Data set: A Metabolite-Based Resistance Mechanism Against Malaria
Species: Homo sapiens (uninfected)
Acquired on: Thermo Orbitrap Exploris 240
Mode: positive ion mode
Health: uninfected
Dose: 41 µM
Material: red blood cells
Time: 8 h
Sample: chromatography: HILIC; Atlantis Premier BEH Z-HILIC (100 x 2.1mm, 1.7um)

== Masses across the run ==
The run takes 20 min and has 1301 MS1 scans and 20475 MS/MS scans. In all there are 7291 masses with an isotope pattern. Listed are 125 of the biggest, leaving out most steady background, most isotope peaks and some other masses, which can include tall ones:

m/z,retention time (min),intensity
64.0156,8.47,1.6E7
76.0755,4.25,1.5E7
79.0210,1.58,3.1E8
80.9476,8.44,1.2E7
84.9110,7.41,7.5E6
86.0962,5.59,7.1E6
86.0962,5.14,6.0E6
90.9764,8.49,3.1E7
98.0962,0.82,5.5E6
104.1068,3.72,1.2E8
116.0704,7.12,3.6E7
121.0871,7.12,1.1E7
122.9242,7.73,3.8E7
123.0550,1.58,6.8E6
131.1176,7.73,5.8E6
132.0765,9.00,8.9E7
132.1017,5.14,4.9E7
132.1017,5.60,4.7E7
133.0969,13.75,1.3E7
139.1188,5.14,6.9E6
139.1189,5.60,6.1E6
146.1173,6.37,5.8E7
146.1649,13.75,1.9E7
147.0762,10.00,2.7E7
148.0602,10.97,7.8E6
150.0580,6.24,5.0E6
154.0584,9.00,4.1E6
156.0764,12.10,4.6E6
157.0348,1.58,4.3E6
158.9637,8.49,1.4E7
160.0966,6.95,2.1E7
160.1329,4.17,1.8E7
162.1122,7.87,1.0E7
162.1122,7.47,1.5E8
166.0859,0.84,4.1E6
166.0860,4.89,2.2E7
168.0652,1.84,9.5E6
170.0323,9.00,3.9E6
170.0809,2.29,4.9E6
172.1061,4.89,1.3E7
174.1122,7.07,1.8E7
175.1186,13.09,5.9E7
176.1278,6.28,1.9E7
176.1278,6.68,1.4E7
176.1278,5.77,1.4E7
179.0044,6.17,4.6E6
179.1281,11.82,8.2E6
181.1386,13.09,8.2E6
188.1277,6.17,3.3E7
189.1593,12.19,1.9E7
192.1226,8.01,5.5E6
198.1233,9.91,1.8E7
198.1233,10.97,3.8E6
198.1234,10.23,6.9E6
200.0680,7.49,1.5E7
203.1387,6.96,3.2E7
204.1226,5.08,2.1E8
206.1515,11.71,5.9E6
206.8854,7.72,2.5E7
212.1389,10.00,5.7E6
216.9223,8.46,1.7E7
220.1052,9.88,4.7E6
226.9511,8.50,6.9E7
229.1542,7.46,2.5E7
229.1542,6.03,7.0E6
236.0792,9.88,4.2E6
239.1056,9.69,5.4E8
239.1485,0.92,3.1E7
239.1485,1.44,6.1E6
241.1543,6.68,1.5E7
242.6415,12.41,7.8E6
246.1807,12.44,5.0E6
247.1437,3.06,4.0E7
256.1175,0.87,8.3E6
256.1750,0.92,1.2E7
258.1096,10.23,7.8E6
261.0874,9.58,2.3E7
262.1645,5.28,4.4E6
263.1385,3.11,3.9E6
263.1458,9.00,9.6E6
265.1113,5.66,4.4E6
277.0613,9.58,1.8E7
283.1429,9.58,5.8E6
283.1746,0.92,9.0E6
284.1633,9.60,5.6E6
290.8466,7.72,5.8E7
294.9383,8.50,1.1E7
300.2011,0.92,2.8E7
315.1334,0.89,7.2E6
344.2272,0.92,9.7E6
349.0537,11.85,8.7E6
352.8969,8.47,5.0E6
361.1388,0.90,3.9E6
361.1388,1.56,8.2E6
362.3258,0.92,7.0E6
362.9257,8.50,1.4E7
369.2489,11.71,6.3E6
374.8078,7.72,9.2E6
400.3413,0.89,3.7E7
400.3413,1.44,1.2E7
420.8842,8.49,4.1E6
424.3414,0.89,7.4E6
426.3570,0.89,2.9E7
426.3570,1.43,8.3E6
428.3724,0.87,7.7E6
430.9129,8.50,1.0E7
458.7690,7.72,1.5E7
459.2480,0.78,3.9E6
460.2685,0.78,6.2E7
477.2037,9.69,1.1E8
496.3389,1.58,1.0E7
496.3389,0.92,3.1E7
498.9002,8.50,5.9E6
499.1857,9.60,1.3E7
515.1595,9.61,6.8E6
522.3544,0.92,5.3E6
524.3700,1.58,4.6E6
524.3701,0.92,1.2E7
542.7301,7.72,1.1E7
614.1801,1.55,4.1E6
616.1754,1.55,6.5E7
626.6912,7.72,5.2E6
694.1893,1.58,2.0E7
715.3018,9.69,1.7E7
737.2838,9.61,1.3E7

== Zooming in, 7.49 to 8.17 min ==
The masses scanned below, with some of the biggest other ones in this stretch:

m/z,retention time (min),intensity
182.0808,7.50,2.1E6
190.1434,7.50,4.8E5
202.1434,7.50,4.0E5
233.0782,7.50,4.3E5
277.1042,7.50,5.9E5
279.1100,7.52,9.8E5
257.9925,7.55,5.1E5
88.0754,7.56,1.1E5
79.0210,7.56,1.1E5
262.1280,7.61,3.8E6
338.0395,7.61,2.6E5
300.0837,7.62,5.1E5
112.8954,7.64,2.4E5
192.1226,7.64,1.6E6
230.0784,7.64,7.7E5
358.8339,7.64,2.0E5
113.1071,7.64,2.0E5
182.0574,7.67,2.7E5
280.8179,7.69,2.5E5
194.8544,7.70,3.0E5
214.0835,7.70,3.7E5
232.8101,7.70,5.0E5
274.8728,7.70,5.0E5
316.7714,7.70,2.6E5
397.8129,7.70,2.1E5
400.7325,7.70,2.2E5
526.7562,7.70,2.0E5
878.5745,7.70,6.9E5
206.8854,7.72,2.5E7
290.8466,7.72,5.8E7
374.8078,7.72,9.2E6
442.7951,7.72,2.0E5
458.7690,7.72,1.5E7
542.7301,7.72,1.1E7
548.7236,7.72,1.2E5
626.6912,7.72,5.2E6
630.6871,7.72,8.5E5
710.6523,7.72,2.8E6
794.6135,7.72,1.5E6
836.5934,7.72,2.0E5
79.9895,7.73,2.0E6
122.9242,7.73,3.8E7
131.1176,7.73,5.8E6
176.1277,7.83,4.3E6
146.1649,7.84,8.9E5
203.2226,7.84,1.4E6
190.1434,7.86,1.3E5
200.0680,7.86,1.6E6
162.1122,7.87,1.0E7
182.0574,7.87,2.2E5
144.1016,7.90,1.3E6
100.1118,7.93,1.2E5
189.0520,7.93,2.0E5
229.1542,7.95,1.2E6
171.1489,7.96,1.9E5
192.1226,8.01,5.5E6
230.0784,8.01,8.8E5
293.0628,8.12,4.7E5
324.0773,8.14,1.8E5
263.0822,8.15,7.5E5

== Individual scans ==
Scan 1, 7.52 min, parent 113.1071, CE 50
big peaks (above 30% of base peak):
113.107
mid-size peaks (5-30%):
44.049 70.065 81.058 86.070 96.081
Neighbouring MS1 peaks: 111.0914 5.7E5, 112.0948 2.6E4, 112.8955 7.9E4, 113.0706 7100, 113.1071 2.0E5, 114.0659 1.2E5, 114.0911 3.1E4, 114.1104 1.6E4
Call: Ion formula C6H13N2+; adduct and structure open.
Peak formulas, by exact mass:
  44.049: C2H6N+
  70.065: C4H8N+
  96.081: C6H10N+
  113.107: C6H13N2+ (precursor)

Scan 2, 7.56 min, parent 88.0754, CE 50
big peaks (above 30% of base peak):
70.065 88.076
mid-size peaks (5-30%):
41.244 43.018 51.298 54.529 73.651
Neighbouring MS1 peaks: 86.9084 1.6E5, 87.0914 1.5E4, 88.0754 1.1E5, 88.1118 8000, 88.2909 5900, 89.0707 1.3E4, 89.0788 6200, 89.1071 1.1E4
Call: Likely formula C4H9NO ([M+H]+, ion C4H10NO+).

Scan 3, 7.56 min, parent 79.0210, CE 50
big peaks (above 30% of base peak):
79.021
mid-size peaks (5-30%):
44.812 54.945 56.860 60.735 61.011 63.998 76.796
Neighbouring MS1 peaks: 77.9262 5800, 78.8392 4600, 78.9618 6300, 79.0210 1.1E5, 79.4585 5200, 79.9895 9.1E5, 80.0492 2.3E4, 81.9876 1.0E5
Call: Likely formula C2H6OS ([M+H]+, ion C2H7OS+).

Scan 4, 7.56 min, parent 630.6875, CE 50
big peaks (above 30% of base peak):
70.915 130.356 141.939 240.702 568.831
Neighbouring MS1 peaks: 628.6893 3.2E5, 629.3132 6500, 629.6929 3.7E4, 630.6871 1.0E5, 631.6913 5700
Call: Likely inorganic or metal-containing ion. A better scan would help confirm this.

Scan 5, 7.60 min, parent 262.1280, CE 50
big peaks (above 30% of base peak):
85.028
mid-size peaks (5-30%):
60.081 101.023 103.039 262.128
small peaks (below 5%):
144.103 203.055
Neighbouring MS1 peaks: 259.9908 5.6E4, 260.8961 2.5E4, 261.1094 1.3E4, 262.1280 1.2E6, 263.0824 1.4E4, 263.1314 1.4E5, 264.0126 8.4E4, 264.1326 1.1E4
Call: Lipid CAR 4:1;O2 (C11H19NO6, [M+H]+), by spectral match. Belongs to acylcarnitine.
Peak formulas, by exact mass:
  60.081: C3H10N+
  85.028: C4H5O2+
  101.023: C4H5O3+
  103.039: C4H7O3+
  144.103: C7H14NO2+
  203.055: C8H11O6+
  262.128: C11H20NO6+ (precursor)

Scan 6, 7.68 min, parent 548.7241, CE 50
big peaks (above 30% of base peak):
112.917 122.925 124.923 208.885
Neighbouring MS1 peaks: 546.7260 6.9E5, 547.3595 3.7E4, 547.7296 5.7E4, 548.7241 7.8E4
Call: Likely inorganic or metal-containing ion.

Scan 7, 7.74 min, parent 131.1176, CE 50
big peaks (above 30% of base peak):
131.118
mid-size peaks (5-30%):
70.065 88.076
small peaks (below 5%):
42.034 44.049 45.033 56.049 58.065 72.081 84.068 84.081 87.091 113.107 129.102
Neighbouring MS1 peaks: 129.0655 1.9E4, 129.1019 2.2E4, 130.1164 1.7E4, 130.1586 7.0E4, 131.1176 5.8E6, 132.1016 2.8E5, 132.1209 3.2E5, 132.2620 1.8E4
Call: Putatively 1-Piperazineethanol (C6H14N2O, [M+H]+): OCCN1CCNCC1.
Peak formulas, by exact mass:
  42.034: C2H4N+
  44.049: C2H6N+
  45.033: C2H5O+
  56.049: C3H6N+
  58.065: C3H8N+
  70.065: C4H8N+
  72.081: C4H10N+
  84.081: C5H10N+
  87.091: C4H11N2+
  88.076: C4H10NO+
  113.107: C6H13N2+
  131.118: C6H15N2O+ (precursor)

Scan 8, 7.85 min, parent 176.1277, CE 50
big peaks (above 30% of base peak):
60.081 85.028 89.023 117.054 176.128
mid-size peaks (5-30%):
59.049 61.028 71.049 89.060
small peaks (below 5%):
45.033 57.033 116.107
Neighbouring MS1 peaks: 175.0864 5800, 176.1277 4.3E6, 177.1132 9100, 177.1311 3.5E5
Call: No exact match. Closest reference: Carnitine, C[N+](C)(C)CC(O)CC(=O)[O-] ([M+H]+ 162.1125), shifted by +14.0157 (+CH2). (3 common, 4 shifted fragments) Likely C8H17NO3, observed as [M+H]+. The link is tentative.
Peak formulas, by exact mass:
  57.033: C3H5O+
  60.081: C3H10N+
  61.028: C2H5O2+
  71.049: C4H7O+
  85.028: C4H5O2+
  116.107: C6H14NO+
  117.054: C5H9O3+
  176.128: C8H18NO3+ (precursor)

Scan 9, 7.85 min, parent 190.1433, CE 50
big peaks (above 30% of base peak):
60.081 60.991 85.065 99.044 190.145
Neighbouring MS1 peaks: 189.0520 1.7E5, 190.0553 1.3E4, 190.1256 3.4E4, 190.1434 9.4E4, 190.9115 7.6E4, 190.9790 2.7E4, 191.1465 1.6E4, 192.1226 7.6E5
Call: Ion formula C9H20NO3+; adduct and structure open.
Peak formulas, by exact mass:
  60.081: C3H10N+
  60.991: CHO3+
  85.065: C5H9O+
  99.044: C5H7O2+
  190.145: C9H20NO3+ (precursor)

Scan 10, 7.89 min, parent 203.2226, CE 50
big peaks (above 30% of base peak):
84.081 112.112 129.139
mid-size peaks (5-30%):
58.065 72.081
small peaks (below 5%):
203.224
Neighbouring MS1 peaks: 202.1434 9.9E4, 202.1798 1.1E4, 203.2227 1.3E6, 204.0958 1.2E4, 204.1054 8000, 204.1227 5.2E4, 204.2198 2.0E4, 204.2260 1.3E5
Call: [M+H]+ of Spermine (C10H26N4); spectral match. NCCCNCCCCNCCCN. (Organic nitrogen compounds > Organonitrogen compounds).
Peak formulas, by exact mass:
  58.065: C3H8N+
  72.081: C4H10N+
  84.081: C5H10N+
  129.139: C7H17N2+
  203.224: C10H27N4+ (precursor)

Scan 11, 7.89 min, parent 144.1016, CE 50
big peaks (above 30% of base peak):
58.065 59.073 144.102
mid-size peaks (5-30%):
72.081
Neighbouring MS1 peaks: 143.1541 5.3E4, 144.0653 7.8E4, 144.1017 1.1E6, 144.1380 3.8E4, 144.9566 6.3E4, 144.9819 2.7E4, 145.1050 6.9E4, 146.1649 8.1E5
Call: Ion formula C7H14NO2+; adduct and structure open.
Peak formulas, by exact mass:
  58.065: C3H8N+
  72.081: C4H10N+
  144.102: C7H14NO2+ (precursor)
Chance of each structure for C7H14NO2 [M]+:
  trimethyl-(2-oxooxolan-3-yl)azanium, C[N+](C)(C)C1CCOC1=O, p=15%
  4-(trimethylammonio)but-2-enoate, C[N+](C)(C)CC=CC(=O)O, p=7%
  none of these, p=78%

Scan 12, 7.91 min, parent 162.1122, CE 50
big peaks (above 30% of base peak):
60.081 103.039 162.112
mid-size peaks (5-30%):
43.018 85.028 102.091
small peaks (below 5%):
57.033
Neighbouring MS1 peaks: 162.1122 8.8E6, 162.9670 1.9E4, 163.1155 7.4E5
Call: Ion formula C7H16NO3+; adduct and structure open. Class: Organonitrogen compounds.
Peak formulas, by exact mass:
  43.018: C2H3O+
  57.033: C3H5O+
  60.081: C3H10N+
  85.028: C4H5O2+
  102.091: C5H12NO+
  103.039: C4H7O3+
  162.112: C7H16NO3+ (precursor)

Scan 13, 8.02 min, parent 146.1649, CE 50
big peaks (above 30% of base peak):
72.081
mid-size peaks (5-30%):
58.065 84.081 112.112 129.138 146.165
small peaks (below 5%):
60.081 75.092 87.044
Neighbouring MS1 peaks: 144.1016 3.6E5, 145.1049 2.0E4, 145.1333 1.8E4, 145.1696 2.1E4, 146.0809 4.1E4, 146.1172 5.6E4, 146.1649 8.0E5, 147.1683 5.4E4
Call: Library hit: spermidine; C7H19N3; [M+H]+; NCCCCNCCCN. Class: Organonitrogen compounds.
Peak formulas, by exact mass:
  58.065: C3H8N+
  72.081: C4H10N+
  75.092: C3H11N2+
  129.138: C7H17N2+
  146.165: C7H20N3+ (precursor)

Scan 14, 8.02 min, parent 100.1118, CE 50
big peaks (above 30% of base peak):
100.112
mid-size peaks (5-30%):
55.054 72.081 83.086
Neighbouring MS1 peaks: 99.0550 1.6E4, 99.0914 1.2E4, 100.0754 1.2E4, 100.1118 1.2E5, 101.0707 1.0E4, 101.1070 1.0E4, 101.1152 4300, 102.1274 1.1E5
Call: Likely formula C6H13N ([M+H]+, ion C6H14N+). Class: Organonitrogen compounds.
Peak formulas, by exact mass:
  55.054: C4H7+
  72.081: C4H10N+
  83.086: C6H11+
  100.112: C6H14N+ (precursor)
Chance of each structure for C6H13N [M+H]+:
  Cyclohexylamine, NC1CCCCC1, p=12%
  2,2,3,3-tetramethylaziridine, CC1(C)NC1(C)C, p=4%
  none of these, p=84%

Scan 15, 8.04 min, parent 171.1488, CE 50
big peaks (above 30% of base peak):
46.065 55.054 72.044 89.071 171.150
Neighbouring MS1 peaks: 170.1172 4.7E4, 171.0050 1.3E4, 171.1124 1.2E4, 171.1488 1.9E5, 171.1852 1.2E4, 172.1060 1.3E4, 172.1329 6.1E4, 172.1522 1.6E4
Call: Likely formula C9H18N2O ([M+H]+, ion C9H19N2O+). Class: Organic carbonic acids and derivatives.
Peak formulas, by exact mass:
  46.065: C2H8N+
  55.054: C4H7+
  72.044: C3H6NO+
  89.071: C3H9N2O+
  171.150: C9H19N2O+ (precursor)
Chance of each structure for C9H18N2O [M+H]+:
  3-Cyclohexyl-1,1-dimethylurea, CN(C)C(=O)NC1CCCCC1, p=31%
  none of these, p=69%

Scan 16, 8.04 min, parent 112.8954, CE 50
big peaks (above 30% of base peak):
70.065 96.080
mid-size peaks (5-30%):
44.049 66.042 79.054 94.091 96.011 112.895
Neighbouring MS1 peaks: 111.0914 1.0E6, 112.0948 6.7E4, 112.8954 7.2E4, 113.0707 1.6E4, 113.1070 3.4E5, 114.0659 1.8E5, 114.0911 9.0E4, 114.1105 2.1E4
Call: No formula scored well. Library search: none. The spectrum may be mixed.

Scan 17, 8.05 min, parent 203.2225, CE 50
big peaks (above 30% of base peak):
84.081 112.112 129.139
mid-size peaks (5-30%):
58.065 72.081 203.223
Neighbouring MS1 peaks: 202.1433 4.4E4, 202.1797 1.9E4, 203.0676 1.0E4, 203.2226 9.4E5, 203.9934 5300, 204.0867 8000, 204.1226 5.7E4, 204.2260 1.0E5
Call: C10H26N4, seen as [M+H]+. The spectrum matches Spermine, NCCCNCCCCNCCCN (MSI level 2). Stereochemistry is not determined. Belongs to Organic nitrogen compounds / Organonitrogen compounds.
Peak formulas, by exact mass:
  58.065: C3H8N+
  72.081: C4H10N+
  84.081: C5H10N+
  129.139: C7H17N2+
  203.223: C10H27N4+ (precursor)

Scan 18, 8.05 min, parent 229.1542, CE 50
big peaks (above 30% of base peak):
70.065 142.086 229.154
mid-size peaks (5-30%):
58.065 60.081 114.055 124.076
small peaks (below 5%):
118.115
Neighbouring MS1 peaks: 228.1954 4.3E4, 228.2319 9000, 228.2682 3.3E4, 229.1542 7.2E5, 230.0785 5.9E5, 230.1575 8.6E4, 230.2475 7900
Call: [M]+ of C11H21N2O3, probably Tmap, CC(C(=O)N1CCCC1C(=O)[O-])[N+](C)(C)C. Class: Carboxylic acids and derivatives.
Peak formulas, by exact mass:
  58.065: C3H8N+
  60.081: C3H10N+ protonated trimethylamine
  70.065: C4H8N+ pyrrolinium (proline/pyrrolidine immonium)
  114.055: C5H8NO2+
  124.076: C7H10NO+
  142.086: C7H12NO2+
  229.154: C11H21N2O3+ (precursor)
Chance of each structure for C11H20N2O3 [M]+:
  Tmap, CC(C(=O)N1CCCC1C(=O)[O-])[N+](C)(C)C, p=70%
  none of these, p=30%

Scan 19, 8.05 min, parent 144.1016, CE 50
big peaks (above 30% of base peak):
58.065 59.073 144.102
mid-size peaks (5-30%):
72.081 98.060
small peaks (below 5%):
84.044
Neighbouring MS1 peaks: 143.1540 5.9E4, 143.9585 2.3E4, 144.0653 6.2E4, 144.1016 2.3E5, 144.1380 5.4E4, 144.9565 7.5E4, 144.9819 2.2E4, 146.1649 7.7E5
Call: Ion formula C7H14NO2+; adduct and structure open.
Peak formulas, by exact mass:
  58.065: C3H8N+
  72.081: C4H10N+
  84.044: C4H6NO+
  98.060: C5H8NO+
  144.102: C7H14NO2+ (precursor)
Chance of each structure for C7H14NO2 [M]+:
  trimethyl-(2-oxooxolan-3-yl)azanium, C[N+](C)(C)C1CCOC1=O, p=15%
  trimethyl(prop-2-enoyloxymethyl)azanium, C=CC(=O)OC[N+](C)(C)C, p=4%
  (2-ethenoxy-2-oxoethyl)-trimethylazanium, C=COC(=O)C[N+](C)(C)C, p=4%
  none of these, p=77%

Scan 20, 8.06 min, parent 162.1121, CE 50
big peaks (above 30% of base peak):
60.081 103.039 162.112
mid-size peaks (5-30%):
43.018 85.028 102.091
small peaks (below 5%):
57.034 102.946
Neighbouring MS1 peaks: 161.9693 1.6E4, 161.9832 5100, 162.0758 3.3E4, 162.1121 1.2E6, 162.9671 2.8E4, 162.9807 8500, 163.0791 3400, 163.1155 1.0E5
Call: Ion formula C7H16NO3+; adduct and structure open. Class: Organonitrogen compounds.
Peak formulas, by exact mass:
  43.018: C2H3O+
  57.034: C3H5O+
  60.081: C3H10N+
  85.028: C4H5O2+
  102.091: C5H12NO+
  103.039: C4H7O3+
  162.112: C7H16NO3+ (precursor)

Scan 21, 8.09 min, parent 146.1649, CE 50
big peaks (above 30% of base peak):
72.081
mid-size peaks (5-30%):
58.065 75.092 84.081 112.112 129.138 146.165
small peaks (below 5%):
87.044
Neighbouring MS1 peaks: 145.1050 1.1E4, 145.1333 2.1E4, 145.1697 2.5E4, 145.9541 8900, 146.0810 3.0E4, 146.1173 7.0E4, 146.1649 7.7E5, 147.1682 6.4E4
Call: Level 2: spermidine | C7H19N3 | [M+H]+ | NCCCCNCCCN. Belongs to Organic nitrogen compounds / Organonitrogen compounds.
Peak formulas, by exact mass:
  58.065: C3H8N+
  72.081: C4H10N+
  75.092: C3H11N2+
  129.138: C7H17N2+
  146.165: C7H20N3+ (precursor)

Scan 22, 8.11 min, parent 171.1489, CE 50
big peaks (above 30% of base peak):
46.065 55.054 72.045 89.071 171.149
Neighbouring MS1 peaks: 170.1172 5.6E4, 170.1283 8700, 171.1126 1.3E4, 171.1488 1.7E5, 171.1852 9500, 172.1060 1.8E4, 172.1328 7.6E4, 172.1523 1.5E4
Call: [M+H]+ of C9H18N2O: 3-Cyclohexyl-1,1-dimethylurea, CN(C)C(=O)NC1CCCCC1. Class: Organic carbonic acids and derivatives.
Peak formulas, by exact mass:
  46.065: C2H8N+
  55.054: C4H7+
  72.045: C3H6NO+
  89.071: C3H9N2O+
  171.149: C9H19N2O+ (precursor)
Chance of each structure for C9H18N2O [M+H]+:
  3-Cyclohexyl-1,1-dimethylurea, CN(C)C(=O)NC1CCCCC1, p=92%
  none of these, p=8%

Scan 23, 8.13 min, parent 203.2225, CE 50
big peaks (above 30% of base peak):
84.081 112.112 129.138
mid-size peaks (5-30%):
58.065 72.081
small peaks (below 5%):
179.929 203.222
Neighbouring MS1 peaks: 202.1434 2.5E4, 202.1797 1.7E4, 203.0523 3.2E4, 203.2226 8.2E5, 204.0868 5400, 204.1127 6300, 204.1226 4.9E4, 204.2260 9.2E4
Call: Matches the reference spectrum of Spermine. Formula C10H26N4, ion [M+H]+, structure NCCCNCCCCNCCCN. Class: Organic nitrogen compounds > Organonitrogen compounds.
Peak formulas, by exact mass:
  58.065: C3H8N+
  72.081: C4H10N+
  84.081: C5H10N+
  129.138: C7H17N2+
  203.222: C10H27N4+ (precursor)

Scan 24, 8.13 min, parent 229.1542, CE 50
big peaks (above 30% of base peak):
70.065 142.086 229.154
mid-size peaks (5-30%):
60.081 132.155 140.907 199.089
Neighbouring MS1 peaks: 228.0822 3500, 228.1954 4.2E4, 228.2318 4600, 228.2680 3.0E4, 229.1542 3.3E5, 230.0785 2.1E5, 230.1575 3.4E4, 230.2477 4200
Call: Ion formula C11H21N2O3+; adduct and structure open. Class: Carboxylic acids and derivatives.
Peak formulas, by exact mass:
  60.081: C3H10N+
  70.065: C4H8N+
  142.086: C7H12NO2+
  229.154: C11H21N2O3+ (precursor)
Chance of each structure:
  Tmap, CC(C(=O)N1CCCC1C(=O)[O-])[N+](C)(C)C as [M]+, p=10%
  C[N+](C)(C)CCC(=O)N1CCCC1C(=O)O as [M]+ (in silico), p=3%
  none of these, p=87%

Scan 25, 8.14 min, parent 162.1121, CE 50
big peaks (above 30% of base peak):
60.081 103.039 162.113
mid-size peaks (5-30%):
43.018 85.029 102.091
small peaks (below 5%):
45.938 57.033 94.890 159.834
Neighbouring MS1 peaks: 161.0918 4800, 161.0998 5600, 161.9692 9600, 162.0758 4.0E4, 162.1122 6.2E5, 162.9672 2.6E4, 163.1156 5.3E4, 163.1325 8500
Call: Ion formula C7H16NO3+; adduct and structure open. Class: Organonitrogen compounds.
Peak formulas, by exact mass:
  43.018: C2H3O+
  57.033: C3H5O+
  60.081: C3H10N+
  85.029: C4H5O2+
  102.091: C5H12NO+
  103.039: C4H7O3+
  162.113: C7H16NO3+ (precursor)

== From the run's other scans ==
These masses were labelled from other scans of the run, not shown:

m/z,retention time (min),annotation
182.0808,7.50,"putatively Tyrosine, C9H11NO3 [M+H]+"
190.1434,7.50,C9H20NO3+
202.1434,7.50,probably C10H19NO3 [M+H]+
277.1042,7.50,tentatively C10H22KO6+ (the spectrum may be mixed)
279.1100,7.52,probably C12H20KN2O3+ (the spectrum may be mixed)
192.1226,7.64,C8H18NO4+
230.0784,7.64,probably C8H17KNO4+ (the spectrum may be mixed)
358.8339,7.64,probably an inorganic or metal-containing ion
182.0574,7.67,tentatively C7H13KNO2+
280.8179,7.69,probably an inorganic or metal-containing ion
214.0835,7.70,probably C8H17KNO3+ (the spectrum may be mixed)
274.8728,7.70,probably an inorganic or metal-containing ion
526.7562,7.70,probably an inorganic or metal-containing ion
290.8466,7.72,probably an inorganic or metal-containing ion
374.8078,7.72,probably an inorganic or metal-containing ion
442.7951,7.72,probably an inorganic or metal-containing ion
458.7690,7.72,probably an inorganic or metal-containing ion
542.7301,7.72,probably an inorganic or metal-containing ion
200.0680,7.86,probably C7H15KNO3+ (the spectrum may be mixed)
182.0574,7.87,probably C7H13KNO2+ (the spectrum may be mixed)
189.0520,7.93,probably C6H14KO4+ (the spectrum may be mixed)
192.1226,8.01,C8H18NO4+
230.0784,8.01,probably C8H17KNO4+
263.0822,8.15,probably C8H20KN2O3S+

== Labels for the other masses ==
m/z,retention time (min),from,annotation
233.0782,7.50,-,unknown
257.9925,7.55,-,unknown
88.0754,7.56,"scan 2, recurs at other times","probably C4H9NO [M+H]+ (perhaps background, or a peak's tail)"
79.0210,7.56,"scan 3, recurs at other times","probably C2H6OS [M+H]+ (perhaps background, or a peak's tail)"
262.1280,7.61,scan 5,"putatively CAR 4:1;O2, C11H19NO6 [M+H]+"
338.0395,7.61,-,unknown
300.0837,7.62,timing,probably [M+K]+ of the molecule that gives 262.1280 (putatively CAR 4:1;O2)
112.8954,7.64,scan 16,unknown
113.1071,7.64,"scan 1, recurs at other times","C6H13N2+ (perhaps background, or a peak's tail)"
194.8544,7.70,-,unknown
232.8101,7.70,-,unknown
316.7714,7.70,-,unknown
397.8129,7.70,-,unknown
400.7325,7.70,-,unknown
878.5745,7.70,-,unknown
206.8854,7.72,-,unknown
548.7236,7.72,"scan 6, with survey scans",probably an isotope peak of 546.7259
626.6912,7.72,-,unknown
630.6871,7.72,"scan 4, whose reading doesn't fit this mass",unknown
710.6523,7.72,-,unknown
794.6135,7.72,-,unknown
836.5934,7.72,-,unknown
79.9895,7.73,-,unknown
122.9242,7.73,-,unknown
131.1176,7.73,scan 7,"putatively 1-Piperazineethanol, C6H14N2O [M+H]+, usually a lab contaminant"
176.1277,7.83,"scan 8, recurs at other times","probably C8H17NO3 [M+H]+ (perhaps background, or a peak's tail)"
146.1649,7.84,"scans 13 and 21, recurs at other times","putatively spermidine, C7H19N3 [M+H]+ (perhaps background, or a peak's tail)"
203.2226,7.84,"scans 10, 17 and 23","putatively Spermine, C10H26N4 [M+H]+"
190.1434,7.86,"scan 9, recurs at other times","C9H20NO3+ (perhaps background, or a peak's tail)"
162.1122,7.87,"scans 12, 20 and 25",C7H16NO3+
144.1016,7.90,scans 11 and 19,C7H14NO2+
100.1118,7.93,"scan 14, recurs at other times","probably C6H13N [M+H]+ (perhaps background, or a peak's tail)"
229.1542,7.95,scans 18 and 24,"likely Tmap, C11H21N2O3 [M]+"
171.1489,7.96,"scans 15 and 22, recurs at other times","3-Cyclohexyl-1,1-dimethylurea, C9H18N2O [M+H]+ (perhaps background, or a peak's tail)"
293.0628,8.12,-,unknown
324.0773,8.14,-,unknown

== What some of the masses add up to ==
- At 7.61 min, 2 masses probably come from one molecule, putatively CAR 4:1;O2 (C11H19NO6): 262.1280 [M+H]+ and 300.0837 [M+K]+.